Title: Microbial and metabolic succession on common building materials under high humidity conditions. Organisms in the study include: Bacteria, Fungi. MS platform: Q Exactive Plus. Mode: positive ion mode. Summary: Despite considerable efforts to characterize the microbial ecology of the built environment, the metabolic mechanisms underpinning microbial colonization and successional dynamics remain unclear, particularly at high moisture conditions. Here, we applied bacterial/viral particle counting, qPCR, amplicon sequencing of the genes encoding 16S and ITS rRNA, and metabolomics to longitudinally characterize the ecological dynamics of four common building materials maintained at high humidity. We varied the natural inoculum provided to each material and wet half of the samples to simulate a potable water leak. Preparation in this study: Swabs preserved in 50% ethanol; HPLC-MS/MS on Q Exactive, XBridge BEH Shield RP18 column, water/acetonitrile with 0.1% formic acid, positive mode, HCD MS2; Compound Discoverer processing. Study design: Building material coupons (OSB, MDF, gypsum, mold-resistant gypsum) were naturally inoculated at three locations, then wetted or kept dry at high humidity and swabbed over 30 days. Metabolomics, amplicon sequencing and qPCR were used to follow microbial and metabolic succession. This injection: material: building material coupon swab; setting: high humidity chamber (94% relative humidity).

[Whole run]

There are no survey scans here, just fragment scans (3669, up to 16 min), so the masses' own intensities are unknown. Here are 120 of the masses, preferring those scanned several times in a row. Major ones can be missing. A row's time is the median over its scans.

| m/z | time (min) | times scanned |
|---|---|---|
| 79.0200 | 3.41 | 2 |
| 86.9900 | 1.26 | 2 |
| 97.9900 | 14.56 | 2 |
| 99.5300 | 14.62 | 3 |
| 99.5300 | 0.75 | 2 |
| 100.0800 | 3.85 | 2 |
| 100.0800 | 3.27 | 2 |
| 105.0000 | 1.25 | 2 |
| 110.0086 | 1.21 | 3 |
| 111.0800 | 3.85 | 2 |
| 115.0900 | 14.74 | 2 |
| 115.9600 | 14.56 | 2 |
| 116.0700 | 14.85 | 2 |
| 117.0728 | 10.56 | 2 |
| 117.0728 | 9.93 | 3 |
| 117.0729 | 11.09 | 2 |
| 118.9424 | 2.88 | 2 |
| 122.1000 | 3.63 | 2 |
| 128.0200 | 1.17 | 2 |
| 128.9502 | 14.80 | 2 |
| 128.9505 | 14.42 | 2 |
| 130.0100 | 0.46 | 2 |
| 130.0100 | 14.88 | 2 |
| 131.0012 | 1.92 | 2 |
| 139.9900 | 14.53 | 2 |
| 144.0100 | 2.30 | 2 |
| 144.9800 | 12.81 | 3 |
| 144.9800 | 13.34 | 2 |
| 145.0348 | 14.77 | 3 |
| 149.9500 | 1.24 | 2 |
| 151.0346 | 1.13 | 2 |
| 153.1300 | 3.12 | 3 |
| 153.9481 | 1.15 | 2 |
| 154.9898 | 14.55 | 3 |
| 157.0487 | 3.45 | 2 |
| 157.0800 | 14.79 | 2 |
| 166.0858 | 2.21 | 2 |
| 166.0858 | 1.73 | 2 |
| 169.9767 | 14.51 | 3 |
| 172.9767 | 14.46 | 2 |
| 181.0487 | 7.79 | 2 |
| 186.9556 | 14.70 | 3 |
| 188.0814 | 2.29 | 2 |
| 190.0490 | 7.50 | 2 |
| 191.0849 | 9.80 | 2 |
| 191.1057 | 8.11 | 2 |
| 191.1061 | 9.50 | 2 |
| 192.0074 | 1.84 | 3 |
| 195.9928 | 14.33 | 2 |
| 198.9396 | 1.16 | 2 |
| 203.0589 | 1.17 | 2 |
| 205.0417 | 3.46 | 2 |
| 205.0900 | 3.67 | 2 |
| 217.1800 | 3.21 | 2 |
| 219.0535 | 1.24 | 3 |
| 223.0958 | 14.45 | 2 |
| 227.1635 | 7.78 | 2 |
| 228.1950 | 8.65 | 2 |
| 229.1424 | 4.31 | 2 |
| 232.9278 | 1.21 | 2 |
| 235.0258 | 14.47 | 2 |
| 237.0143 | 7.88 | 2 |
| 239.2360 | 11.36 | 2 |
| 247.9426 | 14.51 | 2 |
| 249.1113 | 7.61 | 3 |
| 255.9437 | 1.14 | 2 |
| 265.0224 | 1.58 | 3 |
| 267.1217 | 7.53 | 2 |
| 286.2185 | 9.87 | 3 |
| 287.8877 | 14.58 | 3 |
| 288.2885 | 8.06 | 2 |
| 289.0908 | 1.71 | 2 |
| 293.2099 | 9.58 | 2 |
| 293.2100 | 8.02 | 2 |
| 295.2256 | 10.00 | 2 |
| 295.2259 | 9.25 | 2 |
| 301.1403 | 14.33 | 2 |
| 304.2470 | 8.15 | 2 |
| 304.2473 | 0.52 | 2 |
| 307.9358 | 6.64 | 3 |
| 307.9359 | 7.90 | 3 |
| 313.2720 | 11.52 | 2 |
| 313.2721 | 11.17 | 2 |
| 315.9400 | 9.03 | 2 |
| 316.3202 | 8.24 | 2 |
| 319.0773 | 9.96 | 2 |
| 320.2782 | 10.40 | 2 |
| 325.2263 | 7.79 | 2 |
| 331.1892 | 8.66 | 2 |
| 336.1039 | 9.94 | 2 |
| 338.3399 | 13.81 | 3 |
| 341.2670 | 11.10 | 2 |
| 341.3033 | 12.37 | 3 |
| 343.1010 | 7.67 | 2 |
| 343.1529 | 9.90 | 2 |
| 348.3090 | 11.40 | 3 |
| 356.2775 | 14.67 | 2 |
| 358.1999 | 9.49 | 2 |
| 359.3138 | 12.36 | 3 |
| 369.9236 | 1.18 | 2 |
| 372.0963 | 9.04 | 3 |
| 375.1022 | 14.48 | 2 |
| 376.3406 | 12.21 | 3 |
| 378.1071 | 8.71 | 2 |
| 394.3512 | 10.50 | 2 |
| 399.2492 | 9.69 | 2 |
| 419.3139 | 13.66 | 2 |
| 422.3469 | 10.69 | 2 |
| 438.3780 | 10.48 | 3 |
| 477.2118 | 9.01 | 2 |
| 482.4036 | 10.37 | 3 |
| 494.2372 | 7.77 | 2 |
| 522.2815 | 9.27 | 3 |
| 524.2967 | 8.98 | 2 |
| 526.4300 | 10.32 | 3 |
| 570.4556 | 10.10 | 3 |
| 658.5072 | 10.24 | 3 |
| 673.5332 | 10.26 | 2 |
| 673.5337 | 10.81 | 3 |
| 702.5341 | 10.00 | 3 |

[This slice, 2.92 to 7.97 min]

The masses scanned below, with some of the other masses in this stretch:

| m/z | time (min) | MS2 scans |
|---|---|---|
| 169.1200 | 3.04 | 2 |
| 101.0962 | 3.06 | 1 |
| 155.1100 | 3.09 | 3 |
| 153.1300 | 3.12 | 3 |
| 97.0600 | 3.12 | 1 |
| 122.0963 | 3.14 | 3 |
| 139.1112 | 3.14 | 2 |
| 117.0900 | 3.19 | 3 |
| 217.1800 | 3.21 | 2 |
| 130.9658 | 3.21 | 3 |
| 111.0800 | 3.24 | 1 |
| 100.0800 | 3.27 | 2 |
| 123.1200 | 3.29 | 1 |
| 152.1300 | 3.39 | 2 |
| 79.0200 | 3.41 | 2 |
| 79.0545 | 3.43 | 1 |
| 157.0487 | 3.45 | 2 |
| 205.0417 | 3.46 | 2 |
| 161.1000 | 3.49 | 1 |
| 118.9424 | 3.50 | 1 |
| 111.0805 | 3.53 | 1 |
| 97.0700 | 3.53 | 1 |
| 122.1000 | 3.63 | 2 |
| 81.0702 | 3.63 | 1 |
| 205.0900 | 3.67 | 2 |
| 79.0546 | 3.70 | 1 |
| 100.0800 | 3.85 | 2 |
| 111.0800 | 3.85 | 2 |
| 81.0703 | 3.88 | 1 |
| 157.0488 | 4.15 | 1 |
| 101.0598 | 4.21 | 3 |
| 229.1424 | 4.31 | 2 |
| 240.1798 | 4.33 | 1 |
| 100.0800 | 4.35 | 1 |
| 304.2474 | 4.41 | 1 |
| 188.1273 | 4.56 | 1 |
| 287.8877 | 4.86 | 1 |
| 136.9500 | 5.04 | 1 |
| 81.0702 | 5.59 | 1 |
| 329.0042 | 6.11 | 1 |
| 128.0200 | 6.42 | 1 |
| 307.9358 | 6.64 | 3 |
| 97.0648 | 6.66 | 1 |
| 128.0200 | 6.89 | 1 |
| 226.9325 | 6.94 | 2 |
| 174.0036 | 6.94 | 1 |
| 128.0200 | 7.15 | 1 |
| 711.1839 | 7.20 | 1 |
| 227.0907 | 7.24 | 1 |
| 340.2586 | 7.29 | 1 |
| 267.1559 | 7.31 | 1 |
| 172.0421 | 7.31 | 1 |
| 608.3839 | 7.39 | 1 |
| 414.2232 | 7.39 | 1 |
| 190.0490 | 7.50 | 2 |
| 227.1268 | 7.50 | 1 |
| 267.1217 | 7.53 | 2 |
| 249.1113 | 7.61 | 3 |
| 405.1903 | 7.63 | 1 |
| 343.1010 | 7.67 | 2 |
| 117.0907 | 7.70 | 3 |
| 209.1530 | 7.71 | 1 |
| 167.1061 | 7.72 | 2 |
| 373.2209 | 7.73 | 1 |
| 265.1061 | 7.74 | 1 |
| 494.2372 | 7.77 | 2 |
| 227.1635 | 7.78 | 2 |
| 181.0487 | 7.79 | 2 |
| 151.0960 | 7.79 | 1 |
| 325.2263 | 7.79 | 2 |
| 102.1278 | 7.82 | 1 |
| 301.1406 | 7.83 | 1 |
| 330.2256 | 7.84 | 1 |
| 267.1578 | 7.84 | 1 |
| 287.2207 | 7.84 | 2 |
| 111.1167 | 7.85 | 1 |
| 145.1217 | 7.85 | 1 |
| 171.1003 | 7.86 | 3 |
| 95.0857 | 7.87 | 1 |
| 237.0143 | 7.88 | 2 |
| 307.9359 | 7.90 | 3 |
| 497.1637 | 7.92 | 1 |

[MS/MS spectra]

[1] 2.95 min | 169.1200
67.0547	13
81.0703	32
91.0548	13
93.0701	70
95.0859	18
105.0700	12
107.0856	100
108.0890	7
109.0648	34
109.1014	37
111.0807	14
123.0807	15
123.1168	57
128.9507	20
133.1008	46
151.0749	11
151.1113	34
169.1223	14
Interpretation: C10H17O2+; most likely C10H16O2 as [M+H]+. No structure assigned. Estimated probability 0.85.
Peaks:
  67.0547 C5H7+
  81.0703 C6H9+ (C4H8O2 lost)
  91.0548 C7H7+
  93.0701 C7H9+ (C3H8O2 lost)
  95.0859 C7H11+ (C3H6O2 lost)
  105.0700 C8H9+
  107.0856 C8H11+ (C2H6O2 lost)
  109.0648 C7H9O+ (C3H8O lost)
  109.1014 C8H13+ (C2H4O2 lost)
  111.0807 C7H11O+ (C3H6O lost)
  123.0807 C8H11O+ (C2H6O lost)
  123.1168 C9H15+ (CH2O2 lost)
  133.1008 C10H13+ (2 H2O lost)
  151.1113 C10H15O+ (H2O lost)
  169.1223 precursor

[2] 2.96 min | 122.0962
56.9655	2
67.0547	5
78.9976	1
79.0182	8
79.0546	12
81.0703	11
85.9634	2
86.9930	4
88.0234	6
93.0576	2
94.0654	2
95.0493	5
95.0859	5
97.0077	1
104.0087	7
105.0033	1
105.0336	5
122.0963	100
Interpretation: Ion formula C8H12N+; adduct and structure open. This scan alone may not settle the call.

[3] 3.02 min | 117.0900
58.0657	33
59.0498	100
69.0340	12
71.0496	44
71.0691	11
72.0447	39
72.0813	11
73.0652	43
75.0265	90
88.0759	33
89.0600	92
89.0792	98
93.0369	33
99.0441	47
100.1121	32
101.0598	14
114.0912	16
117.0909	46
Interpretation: Ion formula C6H13O2+; adduct and structure open. Some main peaks are unassigned, so the spectrum may be mixed.

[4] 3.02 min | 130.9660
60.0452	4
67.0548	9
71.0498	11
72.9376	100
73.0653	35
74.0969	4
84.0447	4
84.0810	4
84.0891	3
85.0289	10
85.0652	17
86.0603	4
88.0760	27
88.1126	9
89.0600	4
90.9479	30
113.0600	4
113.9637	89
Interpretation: Likely iron adduct ion: FeC2H5NO2+. Estimated probability 0.97.

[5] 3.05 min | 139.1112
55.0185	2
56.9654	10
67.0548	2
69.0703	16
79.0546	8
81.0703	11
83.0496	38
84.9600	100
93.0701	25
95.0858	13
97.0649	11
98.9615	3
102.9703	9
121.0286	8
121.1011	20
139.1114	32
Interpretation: Ion formula C9H15O+; adduct and structure open. Estimated probability 1.00.
Ranked candidates for C9H14O [M+H]+:
  0.14 Trans,cis-2,6-Nonadienal, CCC=CCCC=CC=O
  0.05 7-methyloct-6-en-1-yn-3-ol, C#CC(O)CCC=C(C)C
  0.05 CC(C)C1C=CC(=O)CC1
  0.76 not listed
Peaks:
  69.0703 C5H9+ (C4H6O lost)
  79.0546 C6H7+ (C3H8O lost)
  81.0703 C6H9+ (C3H6O lost)
  83.0496 C5H7O+ (C4H8 lost)
  93.0701 C7H9+ (C2H6O lost)
  95.0858 C7H11+ (C2H4O lost)
  97.0649 C6H9O+ (C3H6 lost)
  121.1011 C9H13+ (H2O lost)
  139.1114 precursor

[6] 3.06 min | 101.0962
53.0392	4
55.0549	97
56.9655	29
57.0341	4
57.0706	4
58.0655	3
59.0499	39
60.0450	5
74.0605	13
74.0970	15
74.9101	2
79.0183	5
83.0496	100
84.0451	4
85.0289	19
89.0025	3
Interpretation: Ion formula C6H13O+; adduct and structure open. This scan alone may not settle the call.

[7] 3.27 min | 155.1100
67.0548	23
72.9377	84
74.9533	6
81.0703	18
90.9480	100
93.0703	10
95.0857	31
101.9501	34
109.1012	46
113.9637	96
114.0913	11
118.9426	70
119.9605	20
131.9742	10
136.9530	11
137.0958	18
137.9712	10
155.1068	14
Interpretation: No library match. No confident formula.

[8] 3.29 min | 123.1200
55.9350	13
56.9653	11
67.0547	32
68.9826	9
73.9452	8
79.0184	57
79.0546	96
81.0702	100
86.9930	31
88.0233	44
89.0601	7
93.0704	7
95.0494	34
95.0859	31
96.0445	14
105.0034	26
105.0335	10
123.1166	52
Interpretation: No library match. No confident formula.

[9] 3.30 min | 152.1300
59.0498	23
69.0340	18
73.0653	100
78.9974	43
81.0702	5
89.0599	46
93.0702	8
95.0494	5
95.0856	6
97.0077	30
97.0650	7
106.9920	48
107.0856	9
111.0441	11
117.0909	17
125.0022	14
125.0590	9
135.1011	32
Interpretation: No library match. No confident formula. Fragments with one fitting formula: 107.0856 C8H11+, 95.0856 C7H11+, 93.0702 C7H9+, 81.0702 C6H9+.

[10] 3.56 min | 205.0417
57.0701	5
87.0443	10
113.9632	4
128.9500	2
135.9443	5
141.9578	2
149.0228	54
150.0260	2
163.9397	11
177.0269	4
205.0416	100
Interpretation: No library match. No confident formula.

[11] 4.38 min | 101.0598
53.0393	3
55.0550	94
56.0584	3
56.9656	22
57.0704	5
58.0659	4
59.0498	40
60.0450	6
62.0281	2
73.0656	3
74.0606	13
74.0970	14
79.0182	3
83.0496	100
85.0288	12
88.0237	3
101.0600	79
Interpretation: Ion formula probably C5H9O2+. May be an in-source fragment. Estimated probability 0.78.
Peaks:
  55.0550 C4H7+ (CH2O2 lost)
  57.0704 C4H9+ (CO2 lost)
  59.0498 C3H7O+ (C2H2O lost)
  83.0496 C5H7O+ (H2O lost)
  85.0288 C4H5O2+ (CH4 lost)
  101.0600 precursor

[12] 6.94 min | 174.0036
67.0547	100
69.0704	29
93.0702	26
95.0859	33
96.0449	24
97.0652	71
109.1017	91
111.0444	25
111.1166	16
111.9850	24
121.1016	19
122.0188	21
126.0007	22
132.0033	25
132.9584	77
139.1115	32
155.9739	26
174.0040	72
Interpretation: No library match. No confident formula. Mass differences fit CH4S to 126.0007.

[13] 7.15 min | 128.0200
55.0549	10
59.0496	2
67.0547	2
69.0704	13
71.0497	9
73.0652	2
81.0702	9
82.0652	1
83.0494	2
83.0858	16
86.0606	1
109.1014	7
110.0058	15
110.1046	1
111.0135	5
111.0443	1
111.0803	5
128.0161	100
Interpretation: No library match. No confident formula.

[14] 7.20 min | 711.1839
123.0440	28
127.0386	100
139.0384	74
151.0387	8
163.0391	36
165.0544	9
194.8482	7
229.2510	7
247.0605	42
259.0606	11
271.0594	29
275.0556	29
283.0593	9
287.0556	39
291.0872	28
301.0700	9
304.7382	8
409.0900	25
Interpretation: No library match. Candidate ion formulas, none certain: C42H31O11+ 0.51. The first would be C42H30O11 as [M+H]+. Under C42H31O11+: fragments: 409.0900 C22H17O8+, 301.0700 C16H13O6+, 291.0872 C15H15O6+, 287.0556 C15H11O6+, 283.0593 C16H11O5+, 275.0556 C14H11O6+, 271.0594 C15H11O5+, 259.0606 C14H11O5+, 247.0605 C13H11O5+, 165.0544 C9H9O3+, 163.0391 C9H7O3+, 151.0387 C8H7O3+, 139.0384 C7H7O3+, 127.0386 C6H7O3+, 123.0440 C7H7O2+.

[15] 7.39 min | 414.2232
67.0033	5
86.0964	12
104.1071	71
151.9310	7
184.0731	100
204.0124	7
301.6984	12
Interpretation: Tentatively the lipid LPC 9:0;O (C17H36NO8P, [M+H]+). Estimated probability 0.83.
Peaks:
  86.0964 C5H12N+
  104.1071 C5H14NO+
  184.0731 C5H15NO4P+

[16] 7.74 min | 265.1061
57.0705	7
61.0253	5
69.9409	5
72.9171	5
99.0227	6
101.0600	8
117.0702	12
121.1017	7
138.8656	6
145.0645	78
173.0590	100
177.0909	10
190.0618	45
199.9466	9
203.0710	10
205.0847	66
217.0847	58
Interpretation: Ion formula C14H17O5+; adduct and structure open. Estimated probability 1.00.
Peaks:
  57.0705 C4H9+
  101.0600 C5H9O2+
  117.0702 C9H9+
  121.1017 C9H13+
  145.0645 C10H9O+
  173.0590 C11H9O2+ (C3H8O3 lost)
  177.0909 C11H13O2+ (C3H4O3 lost)
  190.0618 C11H10O3+•
  203.0710 C12H11O3+ (C2H6O2 lost)
  205.0847 C12H13O3+ (C2H4O2 lost)
  217.0847 C13H13O3+ (CH4O2 lost)

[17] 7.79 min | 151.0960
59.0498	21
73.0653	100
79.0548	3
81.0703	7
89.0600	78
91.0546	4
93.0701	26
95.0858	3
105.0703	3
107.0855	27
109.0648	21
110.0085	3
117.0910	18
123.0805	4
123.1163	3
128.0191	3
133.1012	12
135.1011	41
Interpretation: C6H15O4+; most likely C6H14O4 as [M+H]+. No structure assigned. Estimated probability 0.97.
Ranked candidates for C6H14O4 [M+H]+:
  0.26 Triethylene glycol, OCCOCCOCCO
  0.13 1-ethoxy-2-(2-hydroperoxyethoxy)ethane, CCOCCOCCOO
  0.61 not listed
Peaks:
  59.0498 C3H7O+ (C3H8O3 lost)
  73.0653 C4H9O+ (C2H6O3 lost)
  89.0600 C4H9O2+ (C2H6O2 lost)

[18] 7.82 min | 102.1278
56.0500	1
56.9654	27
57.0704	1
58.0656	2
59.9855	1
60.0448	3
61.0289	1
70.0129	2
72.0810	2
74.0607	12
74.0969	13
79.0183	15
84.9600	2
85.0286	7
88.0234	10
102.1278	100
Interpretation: Ion formula probably C6H16N+.

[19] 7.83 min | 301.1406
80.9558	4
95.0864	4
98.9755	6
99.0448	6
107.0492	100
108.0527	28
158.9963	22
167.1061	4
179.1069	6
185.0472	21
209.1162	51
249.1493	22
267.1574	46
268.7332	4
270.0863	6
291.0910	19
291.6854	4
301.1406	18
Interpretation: Ion formula probably C16H22NaO4+. Estimated probability 0.57.
Peaks:
  95.0864 C7H11+
  99.0448 C5H7O2+
  107.0492 C7H7O+
  167.1061 C10H15O2+
  179.1069 C11H15O2+
  209.1162 C12H17O3+ (C4H5NaO lost)
  249.1493 C15H21O3+ (CHNaO lost)
  301.1406 precursor

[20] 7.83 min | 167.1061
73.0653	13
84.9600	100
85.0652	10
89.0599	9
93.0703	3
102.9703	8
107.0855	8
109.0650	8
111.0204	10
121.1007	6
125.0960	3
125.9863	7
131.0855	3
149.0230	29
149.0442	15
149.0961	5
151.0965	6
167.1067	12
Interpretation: C10H15O2+; most likely C10H14O2 as [M+H]+. No structure assigned. Some main peaks are unassigned, so the spectrum may be mixed.

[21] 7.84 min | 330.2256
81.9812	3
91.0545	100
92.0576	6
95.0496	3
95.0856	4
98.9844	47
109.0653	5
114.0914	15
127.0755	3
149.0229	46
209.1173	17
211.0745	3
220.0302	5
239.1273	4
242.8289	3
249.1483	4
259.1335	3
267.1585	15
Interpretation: Ion formula probably C17H32NO5+. Estimated probability 0.51.
Peaks:
  91.0545 C7H7+
  95.0856 C7H11+
  109.0653 C7H9O+
  149.0229 C8H5O3+
  267.1585 C15H23O4+

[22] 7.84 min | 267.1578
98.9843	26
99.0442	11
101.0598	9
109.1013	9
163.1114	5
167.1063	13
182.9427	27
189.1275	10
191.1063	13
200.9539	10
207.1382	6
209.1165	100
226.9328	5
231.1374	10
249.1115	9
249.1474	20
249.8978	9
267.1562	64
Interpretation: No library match. Candidate ion formulas, none certain: C15H23O4+ 0.90. Under C15H23O4+: fragments: 249.1474 C15H21O3+, 231.1374 C15H19O2+, 209.1165 C12H17O3+, 207.1382 C13H19O2+, 191.1063 C12H15O2+, 189.1275 C13H17O+, 167.1063 C10H15O2+, 163.1114 C11H15O+, 109.1013 C8H13+, 101.0598 C5H9O2+, 99.0442 C5H7O2+. Mass differences fit H2O to 249.1474, 2 H2O to 231.1374.

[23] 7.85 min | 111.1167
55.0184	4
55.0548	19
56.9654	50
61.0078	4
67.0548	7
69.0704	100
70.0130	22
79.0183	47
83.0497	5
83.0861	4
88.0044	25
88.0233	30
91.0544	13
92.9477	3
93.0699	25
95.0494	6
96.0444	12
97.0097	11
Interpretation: Ion formula C8H15+; adduct and structure open. This scan alone may not settle the call. Some main peaks are unassigned, so the spectrum may be mixed.

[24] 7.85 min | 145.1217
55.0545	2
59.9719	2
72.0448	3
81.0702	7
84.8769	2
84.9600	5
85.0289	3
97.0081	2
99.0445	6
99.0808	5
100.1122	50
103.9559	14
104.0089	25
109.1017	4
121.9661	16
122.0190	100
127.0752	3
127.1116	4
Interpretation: C8H17O2+; most likely C8H16O2 as [M+H]+. No structure assigned. Some main peaks are unassigned, so the spectrum may be mixed.

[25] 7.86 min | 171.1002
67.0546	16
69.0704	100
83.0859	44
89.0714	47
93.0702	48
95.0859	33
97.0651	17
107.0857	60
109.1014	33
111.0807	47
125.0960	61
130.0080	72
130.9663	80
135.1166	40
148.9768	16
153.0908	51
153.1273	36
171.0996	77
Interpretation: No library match. No confident formula. Mass differences fit H2O to 153.0908, CH2O2 to 125.0960, C2H4O2 to 111.0807, CH2O2 + H2O to 107.0857. Fragments with one fitting formula: 125.0960 C8H13O+, 111.0807 C7H11O+, 109.1014 C8H13+, 107.0857 C8H11+, 97.0651 C6H9O+, 95.0859 C7H11+, 93.0702 C7H9+, 83.0859 C6H11+, 69.0704 C5H9+, 67.0546 C5H7+.

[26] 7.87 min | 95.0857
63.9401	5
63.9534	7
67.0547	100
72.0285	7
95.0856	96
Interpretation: Ion formula C7H11+; adduct and structure open. This scan alone may not settle the call. Estimated probability 0.95.
Peaks:
  67.0547 C5H7+ (C2H4 lost)
  95.0856 precursor

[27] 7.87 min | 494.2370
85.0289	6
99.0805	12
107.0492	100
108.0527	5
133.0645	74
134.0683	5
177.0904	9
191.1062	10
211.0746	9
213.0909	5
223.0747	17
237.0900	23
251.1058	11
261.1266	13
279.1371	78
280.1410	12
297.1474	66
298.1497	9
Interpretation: C25H36NO9+; most likely C25H32O9 as [M+NH4]+. No structure assigned. Estimated probability 0.99.
Peaks:
  85.0289 C4H5O2+
  99.0805 C6H11O+
  107.0492 C7H7O+
  133.0645 C9H9O+
  177.0904 C11H13O2+
  191.1062 C12H15O2+
  211.0746 C14H11O2+
  213.0909 C14H13O2+
  223.0747 C15H11O2+
  237.0900 C16H13O2+
  251.1058 C17H15O2+
  261.1266 C19H17O+
  297.1474 C19H21O3+

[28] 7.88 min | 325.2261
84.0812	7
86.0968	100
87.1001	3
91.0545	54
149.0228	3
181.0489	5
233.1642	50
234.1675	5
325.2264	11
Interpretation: [M]+, C21H29N2O, CC[N+](CC)(CC(=O)Nc1c(C)cccc1C)Cc1ccccc1, Denatonium [level 2].
Peaks:
  84.0812 C5H10N+
  86.0968 C5H12N+
  91.0545 C7H7+ benzyl/tropylium
  233.1642 C14H21N2O+ (C7H8 lost)
  325.2264 precursor

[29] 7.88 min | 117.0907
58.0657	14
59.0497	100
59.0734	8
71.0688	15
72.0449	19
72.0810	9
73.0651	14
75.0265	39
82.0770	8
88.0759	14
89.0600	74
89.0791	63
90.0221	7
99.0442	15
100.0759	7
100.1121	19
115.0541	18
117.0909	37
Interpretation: Ion formula probably C6H13O2+.

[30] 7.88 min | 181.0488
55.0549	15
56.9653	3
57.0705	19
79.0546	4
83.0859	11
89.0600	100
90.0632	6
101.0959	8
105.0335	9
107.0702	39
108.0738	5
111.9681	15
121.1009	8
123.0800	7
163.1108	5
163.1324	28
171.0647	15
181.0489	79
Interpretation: Ion formula probably C9H9O4+.

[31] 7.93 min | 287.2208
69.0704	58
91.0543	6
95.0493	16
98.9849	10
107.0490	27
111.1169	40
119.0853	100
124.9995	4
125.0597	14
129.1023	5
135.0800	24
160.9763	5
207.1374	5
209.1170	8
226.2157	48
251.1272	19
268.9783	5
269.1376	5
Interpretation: C16H31O4+; most likely C16H30O4 as [M+H]+. No structure assigned. Estimated probability 0.74.
Ranked candidates for C16H30O4 [M+H]+:
  0.15 2,2,4-Trimethyl-1,3-pentadienol diisobutyrate, CC(C)C(=O)OCC(C)(C)C(OC(=O)C(C)C)C(C)C
  0.85 not listed
Peaks:
  69.0704 C5H9+
  91.0543 C7H7+
  95.0493 C6H7O+
  107.0490 C7H7O+
  111.1169 C8H15+
  119.0853 C9H11+
  125.0597 C7H9O2+
  135.0800 C9H11O+
  207.1374 C13H19O2+

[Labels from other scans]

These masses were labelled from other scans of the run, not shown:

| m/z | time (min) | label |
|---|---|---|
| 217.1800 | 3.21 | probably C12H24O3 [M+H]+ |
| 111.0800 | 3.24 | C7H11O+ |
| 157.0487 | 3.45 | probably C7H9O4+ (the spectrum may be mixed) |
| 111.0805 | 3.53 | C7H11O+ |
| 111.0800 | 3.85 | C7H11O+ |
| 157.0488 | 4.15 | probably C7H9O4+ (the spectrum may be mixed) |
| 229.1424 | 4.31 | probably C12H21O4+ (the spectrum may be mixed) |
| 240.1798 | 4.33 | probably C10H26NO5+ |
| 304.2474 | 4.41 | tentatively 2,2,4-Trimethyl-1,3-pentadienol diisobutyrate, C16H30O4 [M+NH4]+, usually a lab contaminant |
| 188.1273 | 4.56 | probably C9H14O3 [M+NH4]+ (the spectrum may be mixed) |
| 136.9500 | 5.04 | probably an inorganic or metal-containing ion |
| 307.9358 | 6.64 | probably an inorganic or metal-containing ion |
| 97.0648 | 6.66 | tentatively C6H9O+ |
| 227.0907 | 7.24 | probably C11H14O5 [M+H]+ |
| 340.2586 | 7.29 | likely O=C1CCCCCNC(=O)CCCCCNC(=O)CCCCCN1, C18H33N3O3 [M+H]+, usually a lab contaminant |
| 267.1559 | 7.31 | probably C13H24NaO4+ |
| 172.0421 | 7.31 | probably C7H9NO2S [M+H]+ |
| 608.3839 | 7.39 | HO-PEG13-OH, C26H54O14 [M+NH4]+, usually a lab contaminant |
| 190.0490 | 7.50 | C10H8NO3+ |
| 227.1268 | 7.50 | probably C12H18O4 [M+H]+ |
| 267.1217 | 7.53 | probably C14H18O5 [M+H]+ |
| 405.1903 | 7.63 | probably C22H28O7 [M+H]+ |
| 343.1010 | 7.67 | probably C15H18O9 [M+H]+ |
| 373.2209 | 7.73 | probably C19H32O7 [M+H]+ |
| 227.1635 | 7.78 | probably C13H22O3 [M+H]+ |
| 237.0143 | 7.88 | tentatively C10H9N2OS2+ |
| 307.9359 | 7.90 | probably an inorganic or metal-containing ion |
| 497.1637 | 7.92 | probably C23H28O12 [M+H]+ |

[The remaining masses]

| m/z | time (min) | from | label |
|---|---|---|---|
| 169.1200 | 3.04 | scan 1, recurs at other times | probably C10H16O2 [M+H]+ (perhaps background, or a peak's tail) |
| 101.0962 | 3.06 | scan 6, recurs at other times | probably C6H13O+ (perhaps background, or a peak's tail) |
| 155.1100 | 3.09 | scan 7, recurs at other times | unknown (perhaps background, or a peak's tail) |
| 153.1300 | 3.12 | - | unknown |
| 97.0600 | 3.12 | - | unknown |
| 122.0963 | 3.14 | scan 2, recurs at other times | probably C8H12N+ (perhaps background, or a peak's tail) |
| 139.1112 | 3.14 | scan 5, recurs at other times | C9H15O+ (perhaps background, or a peak's tail) |
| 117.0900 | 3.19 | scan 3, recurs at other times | probably C6H13O2+ (the spectrum may be mixed) (perhaps background, or a peak's tail) |
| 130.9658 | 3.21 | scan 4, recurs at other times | probably an iron adduct ion (perhaps background, or a peak's tail) |
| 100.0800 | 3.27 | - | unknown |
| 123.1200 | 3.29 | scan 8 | unknown |
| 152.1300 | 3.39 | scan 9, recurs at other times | unknown (perhaps background, or a peak's tail) |
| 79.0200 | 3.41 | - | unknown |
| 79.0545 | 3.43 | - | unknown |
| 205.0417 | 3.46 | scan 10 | unknown |
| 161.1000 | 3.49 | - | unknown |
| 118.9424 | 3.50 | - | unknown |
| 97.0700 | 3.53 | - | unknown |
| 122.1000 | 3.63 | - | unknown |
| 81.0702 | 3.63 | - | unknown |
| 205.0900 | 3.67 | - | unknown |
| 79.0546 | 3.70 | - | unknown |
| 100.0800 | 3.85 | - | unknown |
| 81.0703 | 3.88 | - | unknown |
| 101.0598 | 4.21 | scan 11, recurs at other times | tentatively C5H9O2+ (perhaps background, or a peak's tail) |
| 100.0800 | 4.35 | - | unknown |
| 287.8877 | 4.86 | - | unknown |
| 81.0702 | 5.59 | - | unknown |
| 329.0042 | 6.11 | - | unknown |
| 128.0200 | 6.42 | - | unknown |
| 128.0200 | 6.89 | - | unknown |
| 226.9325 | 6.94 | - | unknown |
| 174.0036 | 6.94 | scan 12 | unknown |
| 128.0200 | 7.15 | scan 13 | unknown |
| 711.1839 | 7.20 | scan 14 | unknown |
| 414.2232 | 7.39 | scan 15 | tentatively LPC 9:0;O, C17H36NO8P [M+H]+ |
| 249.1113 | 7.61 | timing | probably [M+H-H2O]+ of the molecule that gives 267.1217 (C14H18O5) |
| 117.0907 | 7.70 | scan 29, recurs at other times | tentatively C6H13O2+ (perhaps background, or a peak's tail) |
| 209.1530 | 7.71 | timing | probably [M+H-H2O]+ of the molecule that gives 227.1635 (C13H22O3) |
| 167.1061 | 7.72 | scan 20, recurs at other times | probably C10H14O2 [M+H]+ (the spectrum may be mixed) (perhaps background, or a peak's tail) |
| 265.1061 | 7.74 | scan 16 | C14H17O5+ |
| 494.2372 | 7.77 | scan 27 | probably C25H32O9 [M+NH4]+ |
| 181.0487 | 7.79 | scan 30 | tentatively C9H9O4+ |
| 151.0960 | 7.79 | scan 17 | probably C6H14O4 [M+H]+ |
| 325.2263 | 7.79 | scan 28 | putatively Denatonium, C21H29N2O [M]+, usually a lab contaminant |
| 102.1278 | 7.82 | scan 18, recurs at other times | tentatively C6H16N+ (perhaps background, or a peak's tail) |
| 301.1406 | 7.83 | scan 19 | tentatively C16H22NaO4+ |
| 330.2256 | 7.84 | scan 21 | tentatively C17H32NO5+ |
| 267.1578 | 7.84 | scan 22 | unknown |
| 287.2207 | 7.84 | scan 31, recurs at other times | probably C16H30O4 [M+H]+ (perhaps background, or a peak's tail) |
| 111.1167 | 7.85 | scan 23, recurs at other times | probably C8H15+ (the spectrum may be mixed) (perhaps background, or a peak's tail) |
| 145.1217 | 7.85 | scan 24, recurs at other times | probably C8H16O2 [M+H]+ (the spectrum may be mixed) (perhaps background, or a peak's tail) |
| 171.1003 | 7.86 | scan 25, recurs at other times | unknown (perhaps background, or a peak's tail) |
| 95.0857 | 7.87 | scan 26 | probably C7H11+ |

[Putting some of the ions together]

- At 7.53 min, 2 masses probably come from one molecule, C14H18O5: 267.1217 [M+H]+ and 249.1113 [M+H-H2O]+.
- At 7.78 min, 2 masses probably come from one molecule, C13H22O3: 227.1635 [M+H]+ and 209.1530 [M+H-H2O]+.